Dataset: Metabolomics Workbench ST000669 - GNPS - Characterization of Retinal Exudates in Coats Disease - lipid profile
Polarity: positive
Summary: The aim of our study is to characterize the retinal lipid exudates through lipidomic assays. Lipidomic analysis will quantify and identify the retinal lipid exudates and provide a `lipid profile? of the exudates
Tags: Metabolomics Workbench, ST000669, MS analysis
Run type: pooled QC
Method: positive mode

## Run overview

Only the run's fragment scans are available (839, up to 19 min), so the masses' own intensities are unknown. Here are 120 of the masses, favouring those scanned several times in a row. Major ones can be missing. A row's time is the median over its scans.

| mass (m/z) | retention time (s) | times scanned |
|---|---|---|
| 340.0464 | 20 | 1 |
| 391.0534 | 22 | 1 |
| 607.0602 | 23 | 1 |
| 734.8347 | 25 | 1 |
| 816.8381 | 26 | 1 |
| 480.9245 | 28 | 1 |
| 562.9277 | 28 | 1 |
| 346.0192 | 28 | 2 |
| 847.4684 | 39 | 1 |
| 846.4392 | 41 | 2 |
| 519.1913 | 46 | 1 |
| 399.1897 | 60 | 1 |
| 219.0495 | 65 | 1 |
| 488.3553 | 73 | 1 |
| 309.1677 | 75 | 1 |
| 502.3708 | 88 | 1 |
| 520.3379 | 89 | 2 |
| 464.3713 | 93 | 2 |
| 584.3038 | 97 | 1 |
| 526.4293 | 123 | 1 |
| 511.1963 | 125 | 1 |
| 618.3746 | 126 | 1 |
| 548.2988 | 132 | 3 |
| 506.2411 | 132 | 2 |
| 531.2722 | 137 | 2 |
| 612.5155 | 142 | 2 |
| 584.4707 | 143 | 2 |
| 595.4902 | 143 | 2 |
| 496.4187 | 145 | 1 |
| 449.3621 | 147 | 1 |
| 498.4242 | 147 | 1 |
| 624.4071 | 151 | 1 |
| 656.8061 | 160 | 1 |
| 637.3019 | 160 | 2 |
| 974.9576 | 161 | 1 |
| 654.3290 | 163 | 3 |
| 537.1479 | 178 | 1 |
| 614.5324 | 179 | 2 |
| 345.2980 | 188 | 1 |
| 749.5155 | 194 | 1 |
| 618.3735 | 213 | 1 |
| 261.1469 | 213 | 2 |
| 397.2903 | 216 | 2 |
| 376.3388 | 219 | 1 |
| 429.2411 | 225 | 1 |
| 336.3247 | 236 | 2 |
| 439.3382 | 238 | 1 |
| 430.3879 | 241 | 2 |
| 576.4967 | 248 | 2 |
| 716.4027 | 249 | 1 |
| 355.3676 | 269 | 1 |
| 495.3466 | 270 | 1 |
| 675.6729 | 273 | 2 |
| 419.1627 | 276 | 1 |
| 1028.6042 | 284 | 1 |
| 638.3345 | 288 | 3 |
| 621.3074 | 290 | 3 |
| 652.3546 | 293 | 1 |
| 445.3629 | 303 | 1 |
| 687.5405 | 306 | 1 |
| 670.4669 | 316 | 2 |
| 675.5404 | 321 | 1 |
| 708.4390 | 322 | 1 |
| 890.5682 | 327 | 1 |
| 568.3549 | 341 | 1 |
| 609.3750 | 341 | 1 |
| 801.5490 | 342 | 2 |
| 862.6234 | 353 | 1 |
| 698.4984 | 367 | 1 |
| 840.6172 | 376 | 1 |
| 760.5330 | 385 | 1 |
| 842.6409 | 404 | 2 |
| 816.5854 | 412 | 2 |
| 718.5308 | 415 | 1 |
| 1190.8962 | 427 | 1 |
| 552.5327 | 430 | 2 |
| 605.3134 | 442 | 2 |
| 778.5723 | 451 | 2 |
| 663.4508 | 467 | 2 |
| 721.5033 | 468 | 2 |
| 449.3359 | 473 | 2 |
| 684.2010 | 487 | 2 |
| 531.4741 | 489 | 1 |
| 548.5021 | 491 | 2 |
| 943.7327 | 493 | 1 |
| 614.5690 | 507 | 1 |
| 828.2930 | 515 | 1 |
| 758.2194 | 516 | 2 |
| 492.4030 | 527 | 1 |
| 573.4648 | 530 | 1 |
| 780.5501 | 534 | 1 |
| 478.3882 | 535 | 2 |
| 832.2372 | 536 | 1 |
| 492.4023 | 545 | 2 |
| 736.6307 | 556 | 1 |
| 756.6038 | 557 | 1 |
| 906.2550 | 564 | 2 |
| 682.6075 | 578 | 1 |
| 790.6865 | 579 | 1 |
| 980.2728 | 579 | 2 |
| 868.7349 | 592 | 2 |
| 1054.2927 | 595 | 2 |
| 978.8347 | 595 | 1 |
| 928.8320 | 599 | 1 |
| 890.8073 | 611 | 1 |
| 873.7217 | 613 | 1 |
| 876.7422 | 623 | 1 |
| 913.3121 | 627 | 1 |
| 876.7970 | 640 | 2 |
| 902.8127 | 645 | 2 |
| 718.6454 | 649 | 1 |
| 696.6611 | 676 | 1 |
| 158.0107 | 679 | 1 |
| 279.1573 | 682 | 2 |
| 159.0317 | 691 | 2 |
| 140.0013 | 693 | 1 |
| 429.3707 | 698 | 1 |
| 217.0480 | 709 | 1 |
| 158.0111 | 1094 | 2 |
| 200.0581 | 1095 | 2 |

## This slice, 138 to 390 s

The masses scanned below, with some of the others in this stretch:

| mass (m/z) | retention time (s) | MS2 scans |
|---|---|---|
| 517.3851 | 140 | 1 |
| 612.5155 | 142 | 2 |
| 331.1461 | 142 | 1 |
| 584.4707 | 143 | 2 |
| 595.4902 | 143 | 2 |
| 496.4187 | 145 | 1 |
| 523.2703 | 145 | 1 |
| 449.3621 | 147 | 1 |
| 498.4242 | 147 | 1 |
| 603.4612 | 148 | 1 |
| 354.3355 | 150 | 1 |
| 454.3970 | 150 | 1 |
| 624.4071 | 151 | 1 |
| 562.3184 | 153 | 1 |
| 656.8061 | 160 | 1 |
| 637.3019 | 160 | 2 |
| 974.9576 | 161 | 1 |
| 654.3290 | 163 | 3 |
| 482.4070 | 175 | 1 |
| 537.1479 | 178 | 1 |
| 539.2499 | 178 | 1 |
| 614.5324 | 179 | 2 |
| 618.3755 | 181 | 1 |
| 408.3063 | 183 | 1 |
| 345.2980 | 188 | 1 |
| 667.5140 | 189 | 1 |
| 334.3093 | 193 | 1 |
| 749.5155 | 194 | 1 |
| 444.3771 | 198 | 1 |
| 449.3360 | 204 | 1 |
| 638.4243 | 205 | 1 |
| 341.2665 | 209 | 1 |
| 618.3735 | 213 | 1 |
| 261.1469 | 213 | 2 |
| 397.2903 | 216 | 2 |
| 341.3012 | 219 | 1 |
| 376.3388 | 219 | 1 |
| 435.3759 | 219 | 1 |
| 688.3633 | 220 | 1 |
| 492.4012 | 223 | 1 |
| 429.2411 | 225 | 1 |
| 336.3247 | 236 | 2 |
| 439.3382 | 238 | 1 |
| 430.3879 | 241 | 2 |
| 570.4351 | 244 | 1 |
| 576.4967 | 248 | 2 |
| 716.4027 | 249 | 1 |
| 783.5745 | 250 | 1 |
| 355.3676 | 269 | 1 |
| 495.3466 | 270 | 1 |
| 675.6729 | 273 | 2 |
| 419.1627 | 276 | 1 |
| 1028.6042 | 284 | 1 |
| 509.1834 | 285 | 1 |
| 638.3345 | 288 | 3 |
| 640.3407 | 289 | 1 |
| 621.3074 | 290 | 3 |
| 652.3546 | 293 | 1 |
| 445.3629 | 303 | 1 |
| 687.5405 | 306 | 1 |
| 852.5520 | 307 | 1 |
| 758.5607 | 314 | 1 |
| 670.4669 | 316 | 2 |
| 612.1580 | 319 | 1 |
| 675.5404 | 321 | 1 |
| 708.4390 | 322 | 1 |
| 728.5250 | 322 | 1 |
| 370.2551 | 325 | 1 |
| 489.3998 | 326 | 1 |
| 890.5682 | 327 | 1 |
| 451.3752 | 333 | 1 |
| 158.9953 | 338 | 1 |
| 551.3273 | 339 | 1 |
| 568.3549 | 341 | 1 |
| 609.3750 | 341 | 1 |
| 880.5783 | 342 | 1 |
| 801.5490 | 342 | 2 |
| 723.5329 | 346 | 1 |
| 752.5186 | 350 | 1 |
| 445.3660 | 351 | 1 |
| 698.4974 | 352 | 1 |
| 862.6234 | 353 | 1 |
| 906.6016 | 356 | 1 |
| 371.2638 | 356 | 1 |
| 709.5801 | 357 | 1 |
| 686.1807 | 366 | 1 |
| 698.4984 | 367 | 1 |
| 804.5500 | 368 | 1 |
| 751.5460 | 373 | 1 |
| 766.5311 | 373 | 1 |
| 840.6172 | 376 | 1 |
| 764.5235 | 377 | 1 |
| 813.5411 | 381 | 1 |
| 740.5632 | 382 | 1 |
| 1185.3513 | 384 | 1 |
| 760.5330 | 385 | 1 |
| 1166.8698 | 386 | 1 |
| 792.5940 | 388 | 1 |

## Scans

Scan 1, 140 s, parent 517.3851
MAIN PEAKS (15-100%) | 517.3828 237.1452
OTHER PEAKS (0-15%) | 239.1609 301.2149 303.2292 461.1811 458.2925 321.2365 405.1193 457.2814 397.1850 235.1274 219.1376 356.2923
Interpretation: Best ion formula, uncertain: C30H54NaO5+.
Peaks: 219.1376: C14H19O2+; 237.1452: C12H22NaO3+; 239.1609: C12H24NaO3+; 301.2149: C18H30NaO2+; 517.3828: C30H54NaO5+ precursor

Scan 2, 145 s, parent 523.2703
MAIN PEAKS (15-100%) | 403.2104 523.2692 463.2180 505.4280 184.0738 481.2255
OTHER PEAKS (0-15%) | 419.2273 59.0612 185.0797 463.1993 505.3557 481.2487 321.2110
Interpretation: Neutral losses: C3H6 to 481.2255. Fragments with one fitting formula: 59.0612 C2H7N2+.

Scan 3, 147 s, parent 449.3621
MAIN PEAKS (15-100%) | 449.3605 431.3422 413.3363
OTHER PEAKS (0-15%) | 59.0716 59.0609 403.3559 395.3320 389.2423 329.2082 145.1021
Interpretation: Best ion formula, uncertain: C28H49O4+. This ion alone may not settle the call.

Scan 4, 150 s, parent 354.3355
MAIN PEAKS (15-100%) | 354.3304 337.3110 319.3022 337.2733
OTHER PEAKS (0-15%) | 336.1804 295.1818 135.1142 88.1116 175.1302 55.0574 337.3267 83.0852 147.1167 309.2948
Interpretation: Neutral losses: NH3 to 337.3110. Fragments with one fitting formula: 147.1167 C11H15+, 88.1116 C5H14N+, 83.0852 C6H11+.

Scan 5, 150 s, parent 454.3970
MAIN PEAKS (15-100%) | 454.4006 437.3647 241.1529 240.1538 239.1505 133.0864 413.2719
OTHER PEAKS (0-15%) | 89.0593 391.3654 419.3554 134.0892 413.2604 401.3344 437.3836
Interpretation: Fragments with one fitting formula: 133.0864 C6H13O3+, 89.0593 C4H9O2+. Possible markers: 133.0864 (polyethylene glycol unit), 89.0593 (polyethylene glycol unit).

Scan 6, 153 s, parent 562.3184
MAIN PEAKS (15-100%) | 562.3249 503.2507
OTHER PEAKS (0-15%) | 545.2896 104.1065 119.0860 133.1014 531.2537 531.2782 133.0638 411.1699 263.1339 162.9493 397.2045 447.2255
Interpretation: Neutral losses: CH5N to 531.2782. Fragments with one fitting formula: 133.1014 C10H13+, 119.0860 C9H11+, 104.1065 C5H14NO+. Possible markers: 104.1065 (choline).

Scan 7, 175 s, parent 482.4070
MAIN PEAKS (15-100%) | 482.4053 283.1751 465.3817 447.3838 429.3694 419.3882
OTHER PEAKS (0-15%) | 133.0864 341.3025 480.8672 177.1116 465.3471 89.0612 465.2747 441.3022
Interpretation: Neutral losses: NH3 to 465.3817. Fragments with one fitting formula: 133.0864 C6H13O3+. Possible markers: 133.0864 (polyethylene glycol unit).

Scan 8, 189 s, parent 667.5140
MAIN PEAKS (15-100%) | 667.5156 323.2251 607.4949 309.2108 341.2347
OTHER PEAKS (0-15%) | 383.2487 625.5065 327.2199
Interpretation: Neutral losses: C2H4O2 to 607.4949. Candidate ion formulas, none certain: C36H77O6P2+ 0.15.

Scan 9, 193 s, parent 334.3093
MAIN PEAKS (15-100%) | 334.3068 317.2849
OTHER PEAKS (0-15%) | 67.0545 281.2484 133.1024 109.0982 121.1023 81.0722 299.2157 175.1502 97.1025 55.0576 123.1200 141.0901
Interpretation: Neutral losses: NH3 to 317.2849. Fragments with one fitting formula: 121.1023 C9H13+, 67.0545 C5H7+.

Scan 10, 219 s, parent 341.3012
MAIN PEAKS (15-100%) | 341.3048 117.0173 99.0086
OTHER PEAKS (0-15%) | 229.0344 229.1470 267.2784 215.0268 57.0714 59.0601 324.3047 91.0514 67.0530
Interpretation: Best ion formula, uncertain: C21H41O3+. This ion alone may not settle the call.

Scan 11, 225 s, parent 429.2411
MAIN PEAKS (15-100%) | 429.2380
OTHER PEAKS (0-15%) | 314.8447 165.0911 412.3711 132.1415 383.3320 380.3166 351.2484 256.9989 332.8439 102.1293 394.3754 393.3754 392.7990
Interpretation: Not annotated.

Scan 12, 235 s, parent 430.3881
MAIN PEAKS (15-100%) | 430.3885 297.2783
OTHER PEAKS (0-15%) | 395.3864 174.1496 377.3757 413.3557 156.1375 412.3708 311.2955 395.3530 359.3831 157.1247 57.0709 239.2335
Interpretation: Composition C25H52NO4+; not identified further. A better scan would help confirm this.
Peaks: 57.0709: C4H9+; 156.1375: C9H18NO+; 174.1496: C9H20NO2+; 297.2783: C19H37O2+ (C6H15NO2 lost); 311.2955: C20H39O2+ (C5H13NO2 lost); 395.3530: C25H47O3+ (H2O + NH3 lost); 430.3885: C25H52NO4+ precursor

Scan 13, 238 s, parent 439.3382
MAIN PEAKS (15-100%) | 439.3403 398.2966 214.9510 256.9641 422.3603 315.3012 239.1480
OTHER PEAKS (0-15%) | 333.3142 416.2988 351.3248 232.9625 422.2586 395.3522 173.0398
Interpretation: Best ion formula, uncertain: C26H47O5+. This ion alone may not settle the call.

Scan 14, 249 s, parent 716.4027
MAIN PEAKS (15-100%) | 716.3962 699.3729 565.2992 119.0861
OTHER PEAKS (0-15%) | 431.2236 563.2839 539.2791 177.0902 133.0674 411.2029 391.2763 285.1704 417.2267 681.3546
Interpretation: Fragments with one fitting formula: 119.0861 C9H11+. Candidate ion formulas, none certain: C43H56F2N3O2S+ 0.09.

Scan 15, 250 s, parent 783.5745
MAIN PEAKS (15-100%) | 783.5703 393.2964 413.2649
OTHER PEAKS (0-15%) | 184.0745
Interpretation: C46H80NaO8+; most likely C46H80O8 as [M+Na]+. No structure assigned.
Peaks: 413.2649: C24H38NaO4+; 783.5703: C46H80NaO8+ precursor

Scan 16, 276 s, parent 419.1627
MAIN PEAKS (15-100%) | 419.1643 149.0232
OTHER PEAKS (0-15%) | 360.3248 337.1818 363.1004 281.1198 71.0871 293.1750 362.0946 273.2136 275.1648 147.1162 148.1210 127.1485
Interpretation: Best ion formula, uncertain: C19H31O6P2+. The selected precursor is its M+2 isotope peak.

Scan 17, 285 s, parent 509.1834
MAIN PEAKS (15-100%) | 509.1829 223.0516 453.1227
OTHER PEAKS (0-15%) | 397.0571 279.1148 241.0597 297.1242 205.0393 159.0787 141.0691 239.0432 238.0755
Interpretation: Likely metal adduct ion.

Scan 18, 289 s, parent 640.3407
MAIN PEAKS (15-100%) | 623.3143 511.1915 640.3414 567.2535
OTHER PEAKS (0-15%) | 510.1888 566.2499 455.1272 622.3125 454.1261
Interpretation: Neutral losses: NH3 to 623.3143. Candidate ion formulas, none certain: C31H55KNO10+ 0.11.

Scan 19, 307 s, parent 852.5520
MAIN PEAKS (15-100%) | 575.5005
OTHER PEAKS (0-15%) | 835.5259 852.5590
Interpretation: Likely the lipid PI 34:2 (C43H79O13P, [M+NH4]+).
Peaks: 575.5005: C37H67O4+; 835.5259: C43H80O13P+ (NH3 lost); 852.5590: C43H83NO13P+ precursor

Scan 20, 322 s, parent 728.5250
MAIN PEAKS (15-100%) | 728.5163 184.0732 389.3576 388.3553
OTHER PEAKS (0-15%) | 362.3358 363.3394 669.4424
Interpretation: Likely the lipid PC 32:3 (C40H74NO8P, [M+H]+).
Peaks: 184.0732: C5H15NO4P+; 388.3553: C26H46NO+; 728.5163: C40H75NO8P+ precursor

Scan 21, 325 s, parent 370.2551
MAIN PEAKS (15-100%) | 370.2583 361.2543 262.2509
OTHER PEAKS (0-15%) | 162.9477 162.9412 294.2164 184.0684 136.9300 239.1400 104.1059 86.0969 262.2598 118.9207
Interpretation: Fragments with one fitting formula: 104.1059 C5H14NO+, 86.0969 C5H12N+.

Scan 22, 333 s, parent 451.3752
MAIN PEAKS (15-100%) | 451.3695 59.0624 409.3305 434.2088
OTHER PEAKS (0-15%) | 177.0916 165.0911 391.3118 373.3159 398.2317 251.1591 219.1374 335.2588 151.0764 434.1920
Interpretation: Neutral losses: C3H6 to 409.3305. Fragments with one fitting formula: 151.0764 C9H11O2+.

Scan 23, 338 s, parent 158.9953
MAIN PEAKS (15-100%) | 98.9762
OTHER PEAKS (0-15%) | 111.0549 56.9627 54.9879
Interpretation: Likely inorganic or metal-containing ion.

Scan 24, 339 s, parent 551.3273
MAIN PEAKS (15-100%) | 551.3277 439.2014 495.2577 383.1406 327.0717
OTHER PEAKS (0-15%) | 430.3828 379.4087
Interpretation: Best ion formula, uncertain: C34H48O4P+. This ion alone may not settle the call.
Peaks: 383.1406: C22H24O4P+ (C12H24 lost); 439.2014: C26H32O4P+ (C8H16 lost); 551.3277: C34H48O4P+ precursor

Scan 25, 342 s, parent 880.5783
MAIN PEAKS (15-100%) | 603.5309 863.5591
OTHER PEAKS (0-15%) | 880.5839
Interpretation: C45H87NO13P+; most likely C45H83O13P as [M+NH4]+. No structure assigned. Class: Glycerophospholipids.
Peaks: 603.5309: C39H71O4+; 863.5591: C45H84O13P+ (NH3 lost); 880.5839: C45H87NO13P+ precursor

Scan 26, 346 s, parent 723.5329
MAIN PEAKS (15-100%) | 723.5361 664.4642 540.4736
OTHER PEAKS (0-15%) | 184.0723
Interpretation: Tentatively the lipid SM 34:2;O2 (C39H77N2O6P, [M+Na]+).
Peaks: 664.4642: C36H68NNaO6P+ (C3H9N lost); 723.5361: C39H77N2NaO6P+ precursor

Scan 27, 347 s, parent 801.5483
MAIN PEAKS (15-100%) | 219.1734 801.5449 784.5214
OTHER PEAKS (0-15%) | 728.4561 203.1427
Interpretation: [M+NH4]+ of C48H69N3O6; best candidate, uncertain: Irganox 3114, CC(C)(C)c1cc(Cn2c(=O)n(Cc3cc(C(C)(C)C)c(O)c(C(C)(C)C)c3)c(=O)n(Cc3cc(C(C)(C)C)c(O)c(C(C)(C)C)c3)c2=O)cc(C(C)(C)C)c1O.
Candidates for C48H69N3O6 [M+NH4]+, with the chance of each: Irganox 3114, CC(C)(C)c1cc(Cn2c(=O)n(Cc3cc(C(C)(C)C)c(O)c(C(C)(C)C)c3)c(=O)n(Cc3cc(C(C)(C)C)c(O)c(C(C)(C)C)c3)c2=O)cc(C(C)(C)C)c1O (0.65); none of these (0.35)
Peaks: 219.1734: C15H23O+; 784.5214: C48H70N3O6+ (NH3 lost); 801.5449: C48H73N4O6+ precursor

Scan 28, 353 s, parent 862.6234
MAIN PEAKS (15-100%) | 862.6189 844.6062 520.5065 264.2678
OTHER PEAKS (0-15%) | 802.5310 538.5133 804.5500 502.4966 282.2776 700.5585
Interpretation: Tentatively the lipid Hex2Cer 34:1;O2 (C46H87NO13, [M+H]+).
Peaks: 264.2678: C18H34N+; 282.2776: C18H36NO+; 502.4966: C34H64NO+; 520.5065: C34H66NO2+; 804.5500: C42H78NO13+ (C4H10 lost); 862.6189: C46H88NO13+ precursor

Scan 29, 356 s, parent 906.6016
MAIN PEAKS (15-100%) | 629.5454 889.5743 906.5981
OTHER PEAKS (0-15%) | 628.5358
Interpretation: C47H89NO13P+; most likely C47H85O13P as [M+NH4]+. No structure assigned.
Peaks: 889.5743: C47H86O13P+ (NH3 lost); 906.5981: C47H89NO13P+ precursor

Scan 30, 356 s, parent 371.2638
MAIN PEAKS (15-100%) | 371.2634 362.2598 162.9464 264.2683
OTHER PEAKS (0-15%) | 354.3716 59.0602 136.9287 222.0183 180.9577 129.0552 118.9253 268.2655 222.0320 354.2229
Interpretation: Fragments with one fitting formula: 129.0552 C6H9O3+, 59.0602 C2H7N2+.

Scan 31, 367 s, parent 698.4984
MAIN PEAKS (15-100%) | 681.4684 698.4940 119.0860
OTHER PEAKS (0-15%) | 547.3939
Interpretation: Best ion formula, uncertain: C42H68NO7+.
Candidates for C42H64O7 [M+NH4]+, with the chance of each: CCCCCCCCCCCCCCCCCC(=O)OCC(O)C1OC(c2ccc(C)c(C)c2)OC2COC(c3ccc(C)c(C)c3)OC21 (0.14); none of these (0.86)
Peaks: 119.0860: C9H11+; 681.4684: C42H65O7+ (NH3 lost); 698.4940: C42H68NO7+ precursor

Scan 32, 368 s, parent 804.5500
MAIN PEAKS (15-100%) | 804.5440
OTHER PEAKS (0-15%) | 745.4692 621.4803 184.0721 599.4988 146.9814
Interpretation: Composition C44H80NNaO8P+; not identified further. Class: Glycerophospholipids.
Peaks: 146.9814: C2H5NaO4P+; 804.5440: C44H80NNaO8P+ precursor

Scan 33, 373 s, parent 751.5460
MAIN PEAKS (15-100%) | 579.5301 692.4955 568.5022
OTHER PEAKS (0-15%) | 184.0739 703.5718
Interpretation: Best ion formula, uncertain: C40H80O10P+. A better scan would help confirm this.

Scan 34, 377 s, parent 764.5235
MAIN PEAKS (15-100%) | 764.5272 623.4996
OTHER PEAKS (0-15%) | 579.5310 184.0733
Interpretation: Composition C43H75NO8P+; not identified further.

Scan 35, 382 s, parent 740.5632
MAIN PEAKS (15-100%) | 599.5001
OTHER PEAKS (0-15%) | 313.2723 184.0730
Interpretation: Candidate ion formulas, none certain: C42H78NO9+ 0.46.

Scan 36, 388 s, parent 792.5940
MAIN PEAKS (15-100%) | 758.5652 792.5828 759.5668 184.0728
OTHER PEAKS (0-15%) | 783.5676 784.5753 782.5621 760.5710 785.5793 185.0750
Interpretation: Likely the lipid PC O-38:6 (C46H82NO7P, [M+H]+).
Peaks: 184.0728: C5H15NO4P+; 758.5652: C46H79O6P+•; 792.5828: C46H83NO7P+ precursor

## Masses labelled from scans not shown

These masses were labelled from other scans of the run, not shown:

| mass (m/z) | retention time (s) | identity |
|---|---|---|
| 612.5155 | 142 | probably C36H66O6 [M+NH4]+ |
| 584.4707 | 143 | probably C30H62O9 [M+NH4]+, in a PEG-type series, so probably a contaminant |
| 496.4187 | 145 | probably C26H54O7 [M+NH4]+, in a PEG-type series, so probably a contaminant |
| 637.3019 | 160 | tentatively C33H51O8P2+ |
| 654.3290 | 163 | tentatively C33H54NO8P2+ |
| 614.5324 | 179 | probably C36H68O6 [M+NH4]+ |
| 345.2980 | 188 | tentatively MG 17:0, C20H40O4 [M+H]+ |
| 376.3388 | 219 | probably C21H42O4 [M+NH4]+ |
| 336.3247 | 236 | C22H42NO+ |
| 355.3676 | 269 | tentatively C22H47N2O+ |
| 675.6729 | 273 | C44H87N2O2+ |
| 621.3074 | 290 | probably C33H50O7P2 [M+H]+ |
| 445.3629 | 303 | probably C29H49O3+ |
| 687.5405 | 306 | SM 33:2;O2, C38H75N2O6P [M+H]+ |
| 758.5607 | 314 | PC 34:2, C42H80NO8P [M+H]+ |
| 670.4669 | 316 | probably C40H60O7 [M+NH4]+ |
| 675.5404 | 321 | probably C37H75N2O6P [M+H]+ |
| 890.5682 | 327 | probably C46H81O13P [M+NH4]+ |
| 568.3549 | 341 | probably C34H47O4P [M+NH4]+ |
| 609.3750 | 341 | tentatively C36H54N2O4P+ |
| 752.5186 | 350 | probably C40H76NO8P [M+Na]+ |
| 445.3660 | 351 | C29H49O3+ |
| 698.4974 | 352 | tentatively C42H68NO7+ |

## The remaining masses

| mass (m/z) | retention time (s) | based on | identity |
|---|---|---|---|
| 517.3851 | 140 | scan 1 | tentatively C30H54NaO5+ |
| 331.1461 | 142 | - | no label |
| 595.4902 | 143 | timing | probably [M+H]+ of the molecule that gives 612.5155 (C36H66O6) |
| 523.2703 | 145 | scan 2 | no label |
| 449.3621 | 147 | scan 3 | tentatively C28H49O4+ |
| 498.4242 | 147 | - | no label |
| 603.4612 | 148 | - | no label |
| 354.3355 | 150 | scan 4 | no label |
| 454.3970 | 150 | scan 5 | no label |
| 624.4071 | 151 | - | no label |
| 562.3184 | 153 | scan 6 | no label |
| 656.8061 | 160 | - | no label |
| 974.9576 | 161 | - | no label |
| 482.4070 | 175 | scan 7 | no label |
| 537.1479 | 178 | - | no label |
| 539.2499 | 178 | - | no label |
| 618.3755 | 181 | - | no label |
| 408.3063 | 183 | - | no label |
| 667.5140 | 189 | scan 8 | no label |
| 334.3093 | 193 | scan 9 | no label |
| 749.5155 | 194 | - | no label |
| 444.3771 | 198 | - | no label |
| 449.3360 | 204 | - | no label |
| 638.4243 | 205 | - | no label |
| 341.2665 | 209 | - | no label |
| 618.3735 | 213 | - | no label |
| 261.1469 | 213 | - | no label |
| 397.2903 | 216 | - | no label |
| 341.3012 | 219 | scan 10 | tentatively C21H41O3+ |
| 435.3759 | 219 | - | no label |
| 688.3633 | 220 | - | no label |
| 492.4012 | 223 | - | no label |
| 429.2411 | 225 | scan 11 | no label |
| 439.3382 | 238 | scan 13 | tentatively C26H47O5+ |
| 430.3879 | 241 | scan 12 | probably C25H52NO4+ |
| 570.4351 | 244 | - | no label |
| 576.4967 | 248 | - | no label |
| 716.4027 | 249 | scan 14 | no label |
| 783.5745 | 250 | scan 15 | probably C46H80O8 [M+Na]+ |
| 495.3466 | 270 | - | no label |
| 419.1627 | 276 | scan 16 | perhaps an isotope peak of C19H31O6P2+ |
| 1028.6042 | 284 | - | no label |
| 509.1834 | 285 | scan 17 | probably a metal adduct ion |
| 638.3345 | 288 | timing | probably [M+NH4]+ of the molecule that gives 621.3074 (C33H50O7P2) |
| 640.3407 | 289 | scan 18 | no label |
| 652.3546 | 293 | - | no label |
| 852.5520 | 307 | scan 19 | likely PI 34:2, C43H79O13P [M+NH4]+ |
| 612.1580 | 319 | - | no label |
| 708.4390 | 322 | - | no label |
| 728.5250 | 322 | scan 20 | likely PC 32:3, C40H74NO8P [M+H]+ |
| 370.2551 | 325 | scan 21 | no label |
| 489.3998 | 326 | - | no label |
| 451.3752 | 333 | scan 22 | no label |
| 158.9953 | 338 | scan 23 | probably an inorganic or metal-containing ion |
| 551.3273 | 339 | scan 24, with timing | probably [M+H]+ of the molecule that gives 568.3549 (C34H47O4P) |
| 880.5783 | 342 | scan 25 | probably C45H83O13P [M+NH4]+ |
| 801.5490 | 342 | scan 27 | tentatively Irganox 3114, C48H69N3O6 [M+NH4]+, usually a lab contaminant |
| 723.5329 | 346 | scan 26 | tentatively SM 34:2;O2, C39H77N2O6P [M+Na]+ |
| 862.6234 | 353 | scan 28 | tentatively Hex2Cer 34:1;O2, C46H87NO13 [M+H]+ |
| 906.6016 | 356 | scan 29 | probably C47H85O13P [M+NH4]+ |
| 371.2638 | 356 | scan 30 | no label |
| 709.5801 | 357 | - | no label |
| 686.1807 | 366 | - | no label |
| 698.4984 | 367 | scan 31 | tentatively C42H68NO7+ |
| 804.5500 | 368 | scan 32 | C44H80NNaO8P+ |
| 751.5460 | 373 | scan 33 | tentatively C40H80O10P+ |
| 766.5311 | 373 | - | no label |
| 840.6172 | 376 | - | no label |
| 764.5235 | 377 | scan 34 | probably C43H75NO8P+ |
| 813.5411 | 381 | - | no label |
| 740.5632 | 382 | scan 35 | no label |
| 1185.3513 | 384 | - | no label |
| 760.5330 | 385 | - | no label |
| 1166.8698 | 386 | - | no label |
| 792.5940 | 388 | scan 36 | likely PC O-38:6, C46H82NO7P [M+H]+ |

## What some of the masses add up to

- At 142 s, 2 masses probably come from one molecule, C36H66O6: 612.5155 [M+NH4]+ and 595.4902 [M+H]+.
- At 290 s, 2 masses probably come from one molecule, C33H50O7P2: 621.3074 [M+H]+ and 638.3345 [M+NH4]+.
- At 341 s, 2 masses probably come from one molecule, C34H47O4P: 568.3549 [M+NH4]+ and 551.3273 [M+H]+.